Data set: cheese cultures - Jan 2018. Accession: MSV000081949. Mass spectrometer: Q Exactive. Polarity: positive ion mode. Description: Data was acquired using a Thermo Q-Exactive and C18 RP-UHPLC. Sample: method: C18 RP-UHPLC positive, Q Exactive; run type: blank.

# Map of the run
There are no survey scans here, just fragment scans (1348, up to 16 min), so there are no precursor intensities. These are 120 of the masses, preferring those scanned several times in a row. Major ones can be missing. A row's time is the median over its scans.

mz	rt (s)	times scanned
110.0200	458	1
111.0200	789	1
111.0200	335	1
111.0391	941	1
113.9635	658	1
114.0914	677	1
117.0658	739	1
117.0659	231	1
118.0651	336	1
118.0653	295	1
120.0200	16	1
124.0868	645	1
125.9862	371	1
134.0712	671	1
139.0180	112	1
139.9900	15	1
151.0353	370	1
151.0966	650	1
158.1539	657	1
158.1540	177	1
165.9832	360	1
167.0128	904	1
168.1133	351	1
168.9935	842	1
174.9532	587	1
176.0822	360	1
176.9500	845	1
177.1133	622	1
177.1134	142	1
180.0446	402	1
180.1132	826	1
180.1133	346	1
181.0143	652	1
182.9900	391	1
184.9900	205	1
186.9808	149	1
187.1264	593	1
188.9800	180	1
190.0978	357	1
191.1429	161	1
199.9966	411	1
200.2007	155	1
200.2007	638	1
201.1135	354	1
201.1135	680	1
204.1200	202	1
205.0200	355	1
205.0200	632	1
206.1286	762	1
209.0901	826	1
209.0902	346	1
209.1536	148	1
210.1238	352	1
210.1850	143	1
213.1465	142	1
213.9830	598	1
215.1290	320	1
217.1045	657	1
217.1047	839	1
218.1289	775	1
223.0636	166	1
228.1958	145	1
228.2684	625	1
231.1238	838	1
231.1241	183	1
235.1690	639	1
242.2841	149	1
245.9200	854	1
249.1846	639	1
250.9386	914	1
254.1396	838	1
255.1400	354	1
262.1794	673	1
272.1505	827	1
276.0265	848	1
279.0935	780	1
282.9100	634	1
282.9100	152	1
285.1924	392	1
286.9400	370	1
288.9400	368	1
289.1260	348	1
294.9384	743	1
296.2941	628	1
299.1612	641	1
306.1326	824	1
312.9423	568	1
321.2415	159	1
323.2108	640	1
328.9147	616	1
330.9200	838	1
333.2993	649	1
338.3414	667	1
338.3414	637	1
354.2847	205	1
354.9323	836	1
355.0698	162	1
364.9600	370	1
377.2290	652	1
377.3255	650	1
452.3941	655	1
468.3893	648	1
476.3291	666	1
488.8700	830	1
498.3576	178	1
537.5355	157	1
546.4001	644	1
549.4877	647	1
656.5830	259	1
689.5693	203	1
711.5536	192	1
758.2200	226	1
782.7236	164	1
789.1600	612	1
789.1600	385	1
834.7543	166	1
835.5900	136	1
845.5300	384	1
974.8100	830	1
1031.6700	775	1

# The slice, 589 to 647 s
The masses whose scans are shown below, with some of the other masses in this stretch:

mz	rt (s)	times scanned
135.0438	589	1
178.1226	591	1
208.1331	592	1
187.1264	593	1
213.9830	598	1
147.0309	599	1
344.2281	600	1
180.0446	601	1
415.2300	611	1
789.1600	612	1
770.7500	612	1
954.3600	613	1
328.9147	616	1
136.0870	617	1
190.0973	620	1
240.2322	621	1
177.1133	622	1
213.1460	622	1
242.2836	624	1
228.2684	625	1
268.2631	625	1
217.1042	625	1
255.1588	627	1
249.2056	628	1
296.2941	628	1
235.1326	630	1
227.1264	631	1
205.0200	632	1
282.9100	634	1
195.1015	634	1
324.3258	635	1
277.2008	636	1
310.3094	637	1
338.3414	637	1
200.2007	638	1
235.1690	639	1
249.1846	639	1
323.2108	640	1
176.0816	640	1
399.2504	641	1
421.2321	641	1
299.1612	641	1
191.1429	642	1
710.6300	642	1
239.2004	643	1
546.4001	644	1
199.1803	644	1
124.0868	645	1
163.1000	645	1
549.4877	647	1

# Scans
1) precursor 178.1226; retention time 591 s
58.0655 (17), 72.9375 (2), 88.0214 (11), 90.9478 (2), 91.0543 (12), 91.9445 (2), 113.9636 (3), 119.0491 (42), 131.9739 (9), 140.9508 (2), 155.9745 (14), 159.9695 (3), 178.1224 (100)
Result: Composition C11H16NO+; not identified further. Estimated probability 1.00.
Chance of each structure for C11H16NO [M]+: trimethyl(phenacyl)azanium, C[N+](C)(C)CC(=O)c1ccccc1 (0.23); (3-formylphenyl)methyl-trimethylazanium, C[N+](C)(C)Cc1cccc(C=O)c1 (0.18); (2-formylphenyl)methyl-trimethylazanium, C[N+](C)(C)Cc1ccccc1C=O (0.17); (4-formylphenyl)methyl-trimethylazanium, C[N+](C)(C)Cc1ccc(C=O)cc1 (0.04); other (0.38)
Annotated peaks: 58.0655: C3H8N+; 91.0543: C7H7+ (C4H9NO lost); 119.0491: C8H7O+ (C3H9N lost); 178.1224: C11H16NO+ (precursor)

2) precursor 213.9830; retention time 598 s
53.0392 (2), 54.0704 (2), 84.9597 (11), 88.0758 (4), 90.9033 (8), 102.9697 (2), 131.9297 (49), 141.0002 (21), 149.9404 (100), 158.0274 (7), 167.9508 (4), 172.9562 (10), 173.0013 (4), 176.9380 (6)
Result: Reads as inorganic or metal-containing ion. Estimated probability 0.80.

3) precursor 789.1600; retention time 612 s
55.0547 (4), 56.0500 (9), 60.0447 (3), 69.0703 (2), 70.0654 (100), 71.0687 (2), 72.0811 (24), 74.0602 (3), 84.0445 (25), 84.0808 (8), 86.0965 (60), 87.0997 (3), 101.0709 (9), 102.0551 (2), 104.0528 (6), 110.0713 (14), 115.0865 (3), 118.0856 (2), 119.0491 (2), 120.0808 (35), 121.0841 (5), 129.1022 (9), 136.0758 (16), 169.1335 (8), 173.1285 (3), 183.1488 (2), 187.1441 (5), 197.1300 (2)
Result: Fragments with one fitting formula: 169.1335 C9H17N2O+, 136.0758 C8H10NO+, 129.1022 C6H13N2O+, 120.0808 C8H10N+, 110.0713 C5H8N3+, 101.0709 C4H9N2O+, 86.0965 C5H12N+, 84.0808 C5H10N+, 84.0445 C4H6NO+, 72.0811 C4H10N+, 70.0654 C4H8N+, 56.0500 C3H6N+. No confident formula. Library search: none.

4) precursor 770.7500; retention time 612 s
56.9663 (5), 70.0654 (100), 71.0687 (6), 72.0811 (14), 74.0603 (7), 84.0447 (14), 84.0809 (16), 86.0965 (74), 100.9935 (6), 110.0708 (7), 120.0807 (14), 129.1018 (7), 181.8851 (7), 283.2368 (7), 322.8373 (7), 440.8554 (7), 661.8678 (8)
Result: Fragments with one fitting formula: 120.0807 C8H10N+, 110.0708 C5H8N3+, 86.0965 C5H12N+, 84.0809 C5H10N+, 84.0447 C4H6NO+, 74.0603 C3H8NO+, 72.0811 C4H10N+, 70.0654 C4H8N+. No confident formula. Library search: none.

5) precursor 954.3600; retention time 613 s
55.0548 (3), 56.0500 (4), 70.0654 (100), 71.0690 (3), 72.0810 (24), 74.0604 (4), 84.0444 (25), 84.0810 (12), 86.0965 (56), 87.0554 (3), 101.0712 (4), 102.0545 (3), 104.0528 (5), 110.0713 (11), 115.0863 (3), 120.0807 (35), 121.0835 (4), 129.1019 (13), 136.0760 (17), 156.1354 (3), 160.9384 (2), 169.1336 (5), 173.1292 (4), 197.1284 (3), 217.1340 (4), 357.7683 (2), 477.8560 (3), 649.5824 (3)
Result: Fragments with one fitting formula: 169.1336 C9H17N2O+, 136.0760 C8H10NO+, 120.0807 C8H10N+, 110.0713 C5H8N3+, 86.0965 C5H12N+, 84.0810 C5H10N+, 84.0444 C4H6NO+, 72.0810 C4H10N+, 70.0654 C4H8N+. No confident formula. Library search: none.

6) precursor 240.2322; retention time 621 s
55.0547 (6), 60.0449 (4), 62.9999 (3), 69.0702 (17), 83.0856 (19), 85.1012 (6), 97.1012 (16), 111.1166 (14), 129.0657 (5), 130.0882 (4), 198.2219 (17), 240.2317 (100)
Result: Composition C15H30NO+; not identified further. Estimated probability 1.00.
Annotated peaks: 55.0547: C4H7+; 60.0449: C2H6NO+; 69.0702: C5H9+; 83.0856: C6H11+; 85.1012: C6H13+; 97.1012: C7H13+; 111.1166: C8H15+; 198.2219: C13H28N+ (C2H2O lost); 240.2317: C15H30NO+ (precursor)

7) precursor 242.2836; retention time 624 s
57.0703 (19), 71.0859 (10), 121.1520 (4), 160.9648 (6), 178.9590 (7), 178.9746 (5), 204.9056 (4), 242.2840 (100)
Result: Composition C16H36N+; not identified further. Estimated probability 0.99.
Annotated peaks: 57.0703: C4H9+; 71.0859: C5H11+; 242.2840: C16H36N+ (precursor)

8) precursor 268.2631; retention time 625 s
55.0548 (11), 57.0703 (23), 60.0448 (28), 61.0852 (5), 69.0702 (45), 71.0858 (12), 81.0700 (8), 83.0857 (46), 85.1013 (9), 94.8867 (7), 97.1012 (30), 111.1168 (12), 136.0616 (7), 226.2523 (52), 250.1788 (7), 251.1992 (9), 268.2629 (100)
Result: Composition C17H34NO+; not identified further. Estimated probability 1.00.
Annotated peaks: 55.0548: C4H7+; 57.0703: C4H9+; 60.0448: C2H6NO+; 69.0702: C5H9+; 71.0858: C5H11+; 81.0700: C6H9+; 83.0857: C6H11+; 85.1013: C6H13+; 97.1012: C7H13+; 111.1168: C8H15+; 226.2523: C15H32N+ (C2H2O lost); 268.2629: C17H34NO+ (precursor)

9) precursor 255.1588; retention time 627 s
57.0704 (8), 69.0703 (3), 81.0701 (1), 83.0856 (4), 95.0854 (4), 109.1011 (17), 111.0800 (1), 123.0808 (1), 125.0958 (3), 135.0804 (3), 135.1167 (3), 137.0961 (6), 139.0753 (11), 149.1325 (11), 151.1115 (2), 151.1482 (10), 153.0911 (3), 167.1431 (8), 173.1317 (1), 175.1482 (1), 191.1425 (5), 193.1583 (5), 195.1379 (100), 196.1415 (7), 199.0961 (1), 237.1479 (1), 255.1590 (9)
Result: Likely formula C14H22O4 ([M+H]+, ion C14H23O4+). Estimated probability 0.91.
Annotated peaks: 57.0704: C4H9+; 109.1011: C8H13+; 137.0961: C9H13O+; 139.0753: C8H11O2+; 149.1325: C11H17+; 151.1482: C11H19+; 167.1431: C11H19O+ (C3H4O3 lost); 191.1425: C13H19O+ (CH2O2 + H2O lost); 193.1583: C13H21O+ (CH2O3 lost); 195.1379: C12H19O2+ (C2H4O2 lost); 255.1590: C14H23O4+ (precursor)

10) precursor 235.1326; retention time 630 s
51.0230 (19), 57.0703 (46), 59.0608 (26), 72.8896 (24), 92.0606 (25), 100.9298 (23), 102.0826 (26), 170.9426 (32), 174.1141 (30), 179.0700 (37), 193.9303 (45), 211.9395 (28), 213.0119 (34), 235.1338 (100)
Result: Best ion formula, uncertain: C14H19O3+.

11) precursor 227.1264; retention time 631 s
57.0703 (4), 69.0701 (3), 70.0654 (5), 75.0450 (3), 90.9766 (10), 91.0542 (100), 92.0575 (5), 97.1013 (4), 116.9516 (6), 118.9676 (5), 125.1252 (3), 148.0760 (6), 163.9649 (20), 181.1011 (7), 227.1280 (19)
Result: Best ion formula, uncertain: C15H16NO+. The selected precursor is its M+1 isotope peak. Estimated probability 0.76.

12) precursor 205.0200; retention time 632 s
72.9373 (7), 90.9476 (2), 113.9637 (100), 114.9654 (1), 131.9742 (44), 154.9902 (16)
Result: Reads as inorganic or metal-containing ion. Estimated probability 0.80.

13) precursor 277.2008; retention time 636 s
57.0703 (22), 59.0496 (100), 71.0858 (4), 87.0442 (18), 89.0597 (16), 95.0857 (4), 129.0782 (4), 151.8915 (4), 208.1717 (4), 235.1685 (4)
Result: Likely formula C14H28O5 ([M+H]+, ion C14H29O5+). Estimated probability 0.96.
Annotated peaks: 57.0703: C4H9+; 59.0496: C3H7O+; 71.0858: C5H11+; 87.0442: C4H7O2+; 89.0597: C4H9O2+; 95.0857: C7H11+

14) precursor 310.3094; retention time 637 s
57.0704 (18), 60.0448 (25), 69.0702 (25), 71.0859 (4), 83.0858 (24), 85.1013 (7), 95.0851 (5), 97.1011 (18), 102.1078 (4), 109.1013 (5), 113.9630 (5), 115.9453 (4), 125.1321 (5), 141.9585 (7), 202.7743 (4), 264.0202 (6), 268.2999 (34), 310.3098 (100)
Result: Composition C20H40NO+; not identified further. Estimated probability 1.00.
Annotated peaks: 57.0704: C4H9+; 60.0448: C2H6NO+; 69.0702: C5H9+; 71.0859: C5H11+; 83.0858: C6H11+; 85.1013: C6H13+; 95.0851: C7H11+; 97.1011: C7H13+; 109.1013: C8H13+; 125.1321: C9H17+; 268.2999: C18H38N+ (C2H2O lost); 310.3098: C20H40NO+ (precursor)

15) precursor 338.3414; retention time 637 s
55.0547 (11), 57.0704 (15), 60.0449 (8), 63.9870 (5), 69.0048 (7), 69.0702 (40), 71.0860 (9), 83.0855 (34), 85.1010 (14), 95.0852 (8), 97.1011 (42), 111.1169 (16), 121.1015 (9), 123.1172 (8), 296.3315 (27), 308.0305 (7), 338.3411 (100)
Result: Composition C22H44NO+; not identified further. Estimated probability 1.00.
Annotated peaks: 55.0547: C4H7+; 57.0704: C4H9+; 60.0449: C2H6NO+; 69.0702: C5H9+; 71.0860: C5H11+; 83.0855: C6H11+; 85.1010: C6H13+; 95.0852: C7H11+; 97.1011: C7H13+; 111.1169: C8H15+; 121.1015: C9H13+; 123.1172: C9H15+; 296.3315: C20H42N+ (C2H2O lost); 338.3411: C22H44NO+ (precursor)

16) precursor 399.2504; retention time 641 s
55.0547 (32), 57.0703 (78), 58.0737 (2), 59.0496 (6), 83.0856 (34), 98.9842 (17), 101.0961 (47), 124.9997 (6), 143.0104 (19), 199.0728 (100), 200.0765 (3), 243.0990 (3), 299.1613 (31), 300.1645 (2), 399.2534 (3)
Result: [M+H]+ of C18H39O7P: Tri(butoxyethyl)phosphate, CCCCOCCOP(=O)(OCCOCCCC)OCCOCCCC, or an isomer much like it. Estimated probability 0.96.
Chance of each structure for C18H39O7P [M+H]+: Tri(butoxyethyl)phosphate, CCCCOCCOP(=O)(OCCOCCCC)OCCOCCCC (0.48); other (0.52)
Annotated peaks: 55.0547: C4H7+; 57.0703: C4H9+; 59.0496: C3H7O+; 83.0856: C6H11+; 98.9842: H4O4P+; 101.0961: C6H13O+; 124.9997: C2H6O4P+; 143.0104: C2H8O5P+; 199.0728: C6H16O5P+; 299.1613: C12H28O6P+; 399.2534: C18H40O7P+ (precursor)

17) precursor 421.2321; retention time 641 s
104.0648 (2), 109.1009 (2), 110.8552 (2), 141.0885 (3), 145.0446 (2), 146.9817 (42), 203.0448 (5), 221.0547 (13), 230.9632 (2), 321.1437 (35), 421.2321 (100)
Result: Comes out with scan 16, and together they fit one molecule, C18H39O7P, as [M+H]+ there and [M+Na]+ here. The ion is then C18H39NaO7P+.
Annotated peaks: 109.1009: C8H13+; 141.0885: C6H14NaO2+; 146.9817: C2H5NaO4P+; 203.0448: C6H13NaO4P+; 221.0547: C6H15NaO5P+; 321.1437: C12H27NaO6P+; 421.2321: C18H39NaO7P+ (precursor)

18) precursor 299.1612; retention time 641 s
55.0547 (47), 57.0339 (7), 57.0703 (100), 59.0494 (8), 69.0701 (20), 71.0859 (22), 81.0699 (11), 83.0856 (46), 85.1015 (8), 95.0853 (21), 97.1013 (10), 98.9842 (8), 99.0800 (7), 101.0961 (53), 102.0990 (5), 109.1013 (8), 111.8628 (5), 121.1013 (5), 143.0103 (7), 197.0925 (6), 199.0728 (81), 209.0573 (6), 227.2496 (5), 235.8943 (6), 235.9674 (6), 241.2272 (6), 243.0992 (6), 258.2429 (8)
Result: Composition C12H28O6P+; not identified further. Estimated probability 0.91.
Annotated peaks: 55.0547: C4H7+; 57.0339: C3H5O+; 57.0703: C4H9+; 59.0494: C3H7O+; 69.0701: C5H9+; 71.0859: C5H11+; 81.0699: C6H9+; 83.0856: C6H11+; 85.1015: C6H13+; 95.0853: C7H11+; 97.1013: C7H13+; 98.9842: H4O4P+; 99.0800: C6H11O+; 101.0961: C6H13O+; 109.1013: C8H13+; 121.1013: C9H13+; 143.0103: C2H8O5P+; 199.0728: C6H16O5P+; 243.0992: C8H20O6P+ (C4H8 lost)

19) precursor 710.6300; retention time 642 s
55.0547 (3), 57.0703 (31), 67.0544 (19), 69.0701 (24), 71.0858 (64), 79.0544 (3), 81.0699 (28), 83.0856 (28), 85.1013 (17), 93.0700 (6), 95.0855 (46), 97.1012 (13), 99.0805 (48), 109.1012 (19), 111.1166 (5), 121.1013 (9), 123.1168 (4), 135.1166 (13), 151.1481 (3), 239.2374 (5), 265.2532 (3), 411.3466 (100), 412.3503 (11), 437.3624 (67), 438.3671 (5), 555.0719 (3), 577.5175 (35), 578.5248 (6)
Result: triacylglycerol; TG 40:1; C43H80O6; [M+NH4]+. Sum composition; the individual chains are not resolved.
Annotated peaks: 57.0703: C4H9+; 67.0544: C5H7+; 69.0701: C5H9+; 71.0858: C5H11+; 81.0699: C6H9+; 83.0856: C6H11+; 85.1013: C6H13+; 93.0700: C7H9+; 95.0855: C7H11+; 97.1012: C7H13+; 99.0805: C6H11O+; 109.1012: C8H13+; 111.1166: C8H15+; 121.1013: C9H13+; 135.1166: C10H15+; 239.2374: C16H31O+; 411.3466: C25H47O4+; 437.3624: C27H49O4+; 577.5175: C37H69O4+

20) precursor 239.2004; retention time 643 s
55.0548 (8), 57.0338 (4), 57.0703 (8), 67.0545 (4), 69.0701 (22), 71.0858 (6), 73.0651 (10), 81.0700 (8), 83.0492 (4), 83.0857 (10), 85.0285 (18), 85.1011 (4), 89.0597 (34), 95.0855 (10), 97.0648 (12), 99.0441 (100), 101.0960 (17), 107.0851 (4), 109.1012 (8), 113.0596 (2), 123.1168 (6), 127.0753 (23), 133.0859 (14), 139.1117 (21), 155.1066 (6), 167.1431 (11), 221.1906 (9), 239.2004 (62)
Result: Composition C15H27O2+; not identified further. Estimated probability 1.00.
Annotated peaks: 55.0548: C4H7+; 57.0338: C3H5O+; 57.0703: C4H9+; 69.0701: C5H9+; 71.0858: C5H11+; 73.0651: C4H9O+; 81.0700: C6H9+; 83.0492: C5H7O+; 83.0857: C6H11+; 85.0285: C4H5O2+; 85.1011: C6H13+; 95.0855: C7H11+; 97.0648: C6H9O+; 99.0441: C5H7O2+; 101.0960: C6H13O+; 109.1012: C8H13+; 123.1168: C9H15+; 127.0753: C7H11O2+; 139.1117: C9H15O+; 155.1066: C9H15O2+ (C6H12 lost); 167.1431: C11H19O+ (C4H8O lost); 221.1906: C15H25O+ (H2O lost); 239.2004: C15H27O2+ (precursor)

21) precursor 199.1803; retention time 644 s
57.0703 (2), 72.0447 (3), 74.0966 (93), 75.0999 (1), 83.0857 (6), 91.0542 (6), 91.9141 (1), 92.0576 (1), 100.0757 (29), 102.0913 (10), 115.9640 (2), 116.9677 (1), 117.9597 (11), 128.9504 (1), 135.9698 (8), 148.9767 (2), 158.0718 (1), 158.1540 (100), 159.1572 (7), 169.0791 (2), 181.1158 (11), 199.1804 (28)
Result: Composition C11H23N2O+; not identified further. Estimated probability 0.99.
Annotated peaks: 74.0966: C4H12N+; 83.0857: C6H11+; 91.0542: C7H7+; 100.0757: C5H10NO+ (C6H13N lost); 102.0913: C5H12NO+ (C6H11N lost); 158.1540: C9H20NO+ (C2H3N lost); 199.1804: C11H23N2O+ (precursor)

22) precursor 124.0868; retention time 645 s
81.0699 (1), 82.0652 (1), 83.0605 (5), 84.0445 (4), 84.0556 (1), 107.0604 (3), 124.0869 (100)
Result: Composition C6H10N3+; not identified further. Estimated probability 1.00.
Annotated peaks: 82.0652: C5H8N+ (CH2N2 lost); 83.0605: C4H7N2+ (C2H3N lost); 84.0556: C3H6N3+ (C3H4 lost); 107.0604: C6H7N2+ (NH3 lost); 124.0869: C6H10N3+ (precursor)

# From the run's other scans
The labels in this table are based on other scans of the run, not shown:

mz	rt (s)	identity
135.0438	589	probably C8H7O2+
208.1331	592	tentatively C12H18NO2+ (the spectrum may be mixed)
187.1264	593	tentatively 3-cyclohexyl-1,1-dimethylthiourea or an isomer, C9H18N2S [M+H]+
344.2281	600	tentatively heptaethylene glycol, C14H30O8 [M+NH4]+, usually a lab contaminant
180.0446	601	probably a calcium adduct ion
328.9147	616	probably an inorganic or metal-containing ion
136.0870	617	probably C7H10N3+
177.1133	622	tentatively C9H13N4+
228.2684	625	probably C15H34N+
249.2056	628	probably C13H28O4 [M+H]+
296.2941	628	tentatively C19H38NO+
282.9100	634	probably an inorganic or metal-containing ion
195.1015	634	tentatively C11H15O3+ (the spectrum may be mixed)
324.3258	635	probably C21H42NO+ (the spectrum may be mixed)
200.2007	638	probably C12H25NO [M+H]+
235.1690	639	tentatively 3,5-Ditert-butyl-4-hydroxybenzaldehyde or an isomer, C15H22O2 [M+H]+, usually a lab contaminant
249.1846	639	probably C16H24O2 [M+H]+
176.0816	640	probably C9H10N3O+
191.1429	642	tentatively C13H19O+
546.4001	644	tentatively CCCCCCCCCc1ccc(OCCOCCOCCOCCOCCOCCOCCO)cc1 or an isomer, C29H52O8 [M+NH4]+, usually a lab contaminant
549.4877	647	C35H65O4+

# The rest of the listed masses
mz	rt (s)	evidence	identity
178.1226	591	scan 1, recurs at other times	C11H16NO+ (perhaps background, or a peak's tail)
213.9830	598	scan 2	probably an inorganic or metal-containing ion
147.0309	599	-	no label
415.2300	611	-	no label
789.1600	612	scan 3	no label
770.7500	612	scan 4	no label
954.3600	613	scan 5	no label
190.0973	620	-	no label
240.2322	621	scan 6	C15H30NO+
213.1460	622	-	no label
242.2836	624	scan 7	C16H36N+
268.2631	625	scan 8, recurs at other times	C17H34NO+ (perhaps background, or a peak's tail)
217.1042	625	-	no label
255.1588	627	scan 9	probably C14H22O4 [M+H]+
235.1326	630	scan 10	tentatively C14H19O3+
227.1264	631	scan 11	perhaps an isotope peak of C15H16NO+
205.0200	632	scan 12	probably an inorganic or metal-containing ion
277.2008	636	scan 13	probably C14H28O5 [M+H]+
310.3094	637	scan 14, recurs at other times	C20H40NO+ (perhaps background, or a peak's tail)
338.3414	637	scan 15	C22H44NO+
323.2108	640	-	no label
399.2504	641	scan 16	Tri(butoxyethyl)phosphate or an isomer, C18H39O7P [M+H]+, usually a lab contaminant
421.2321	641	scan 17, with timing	probably [M+Na]+ of the molecule that gives 399.2504 (Tri(butoxyethyl)phosphate or an isomer), usually a lab contaminant
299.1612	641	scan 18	C12H28O6P+
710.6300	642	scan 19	TG 40:1, C43H80O6 [M+NH4]+
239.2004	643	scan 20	C15H27O2+
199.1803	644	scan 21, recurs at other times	C11H23N2O+ (perhaps background, or a peak's tail)
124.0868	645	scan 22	C6H10N3+
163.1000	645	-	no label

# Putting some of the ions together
- At 641 s, 2 masses probably come from one molecule, Tri(butoxyethyl)phosphate or an isomer (C18H39O7P), usually a lab contaminant: 399.2504 [M+H]+ and 421.2321 [M+Na]+.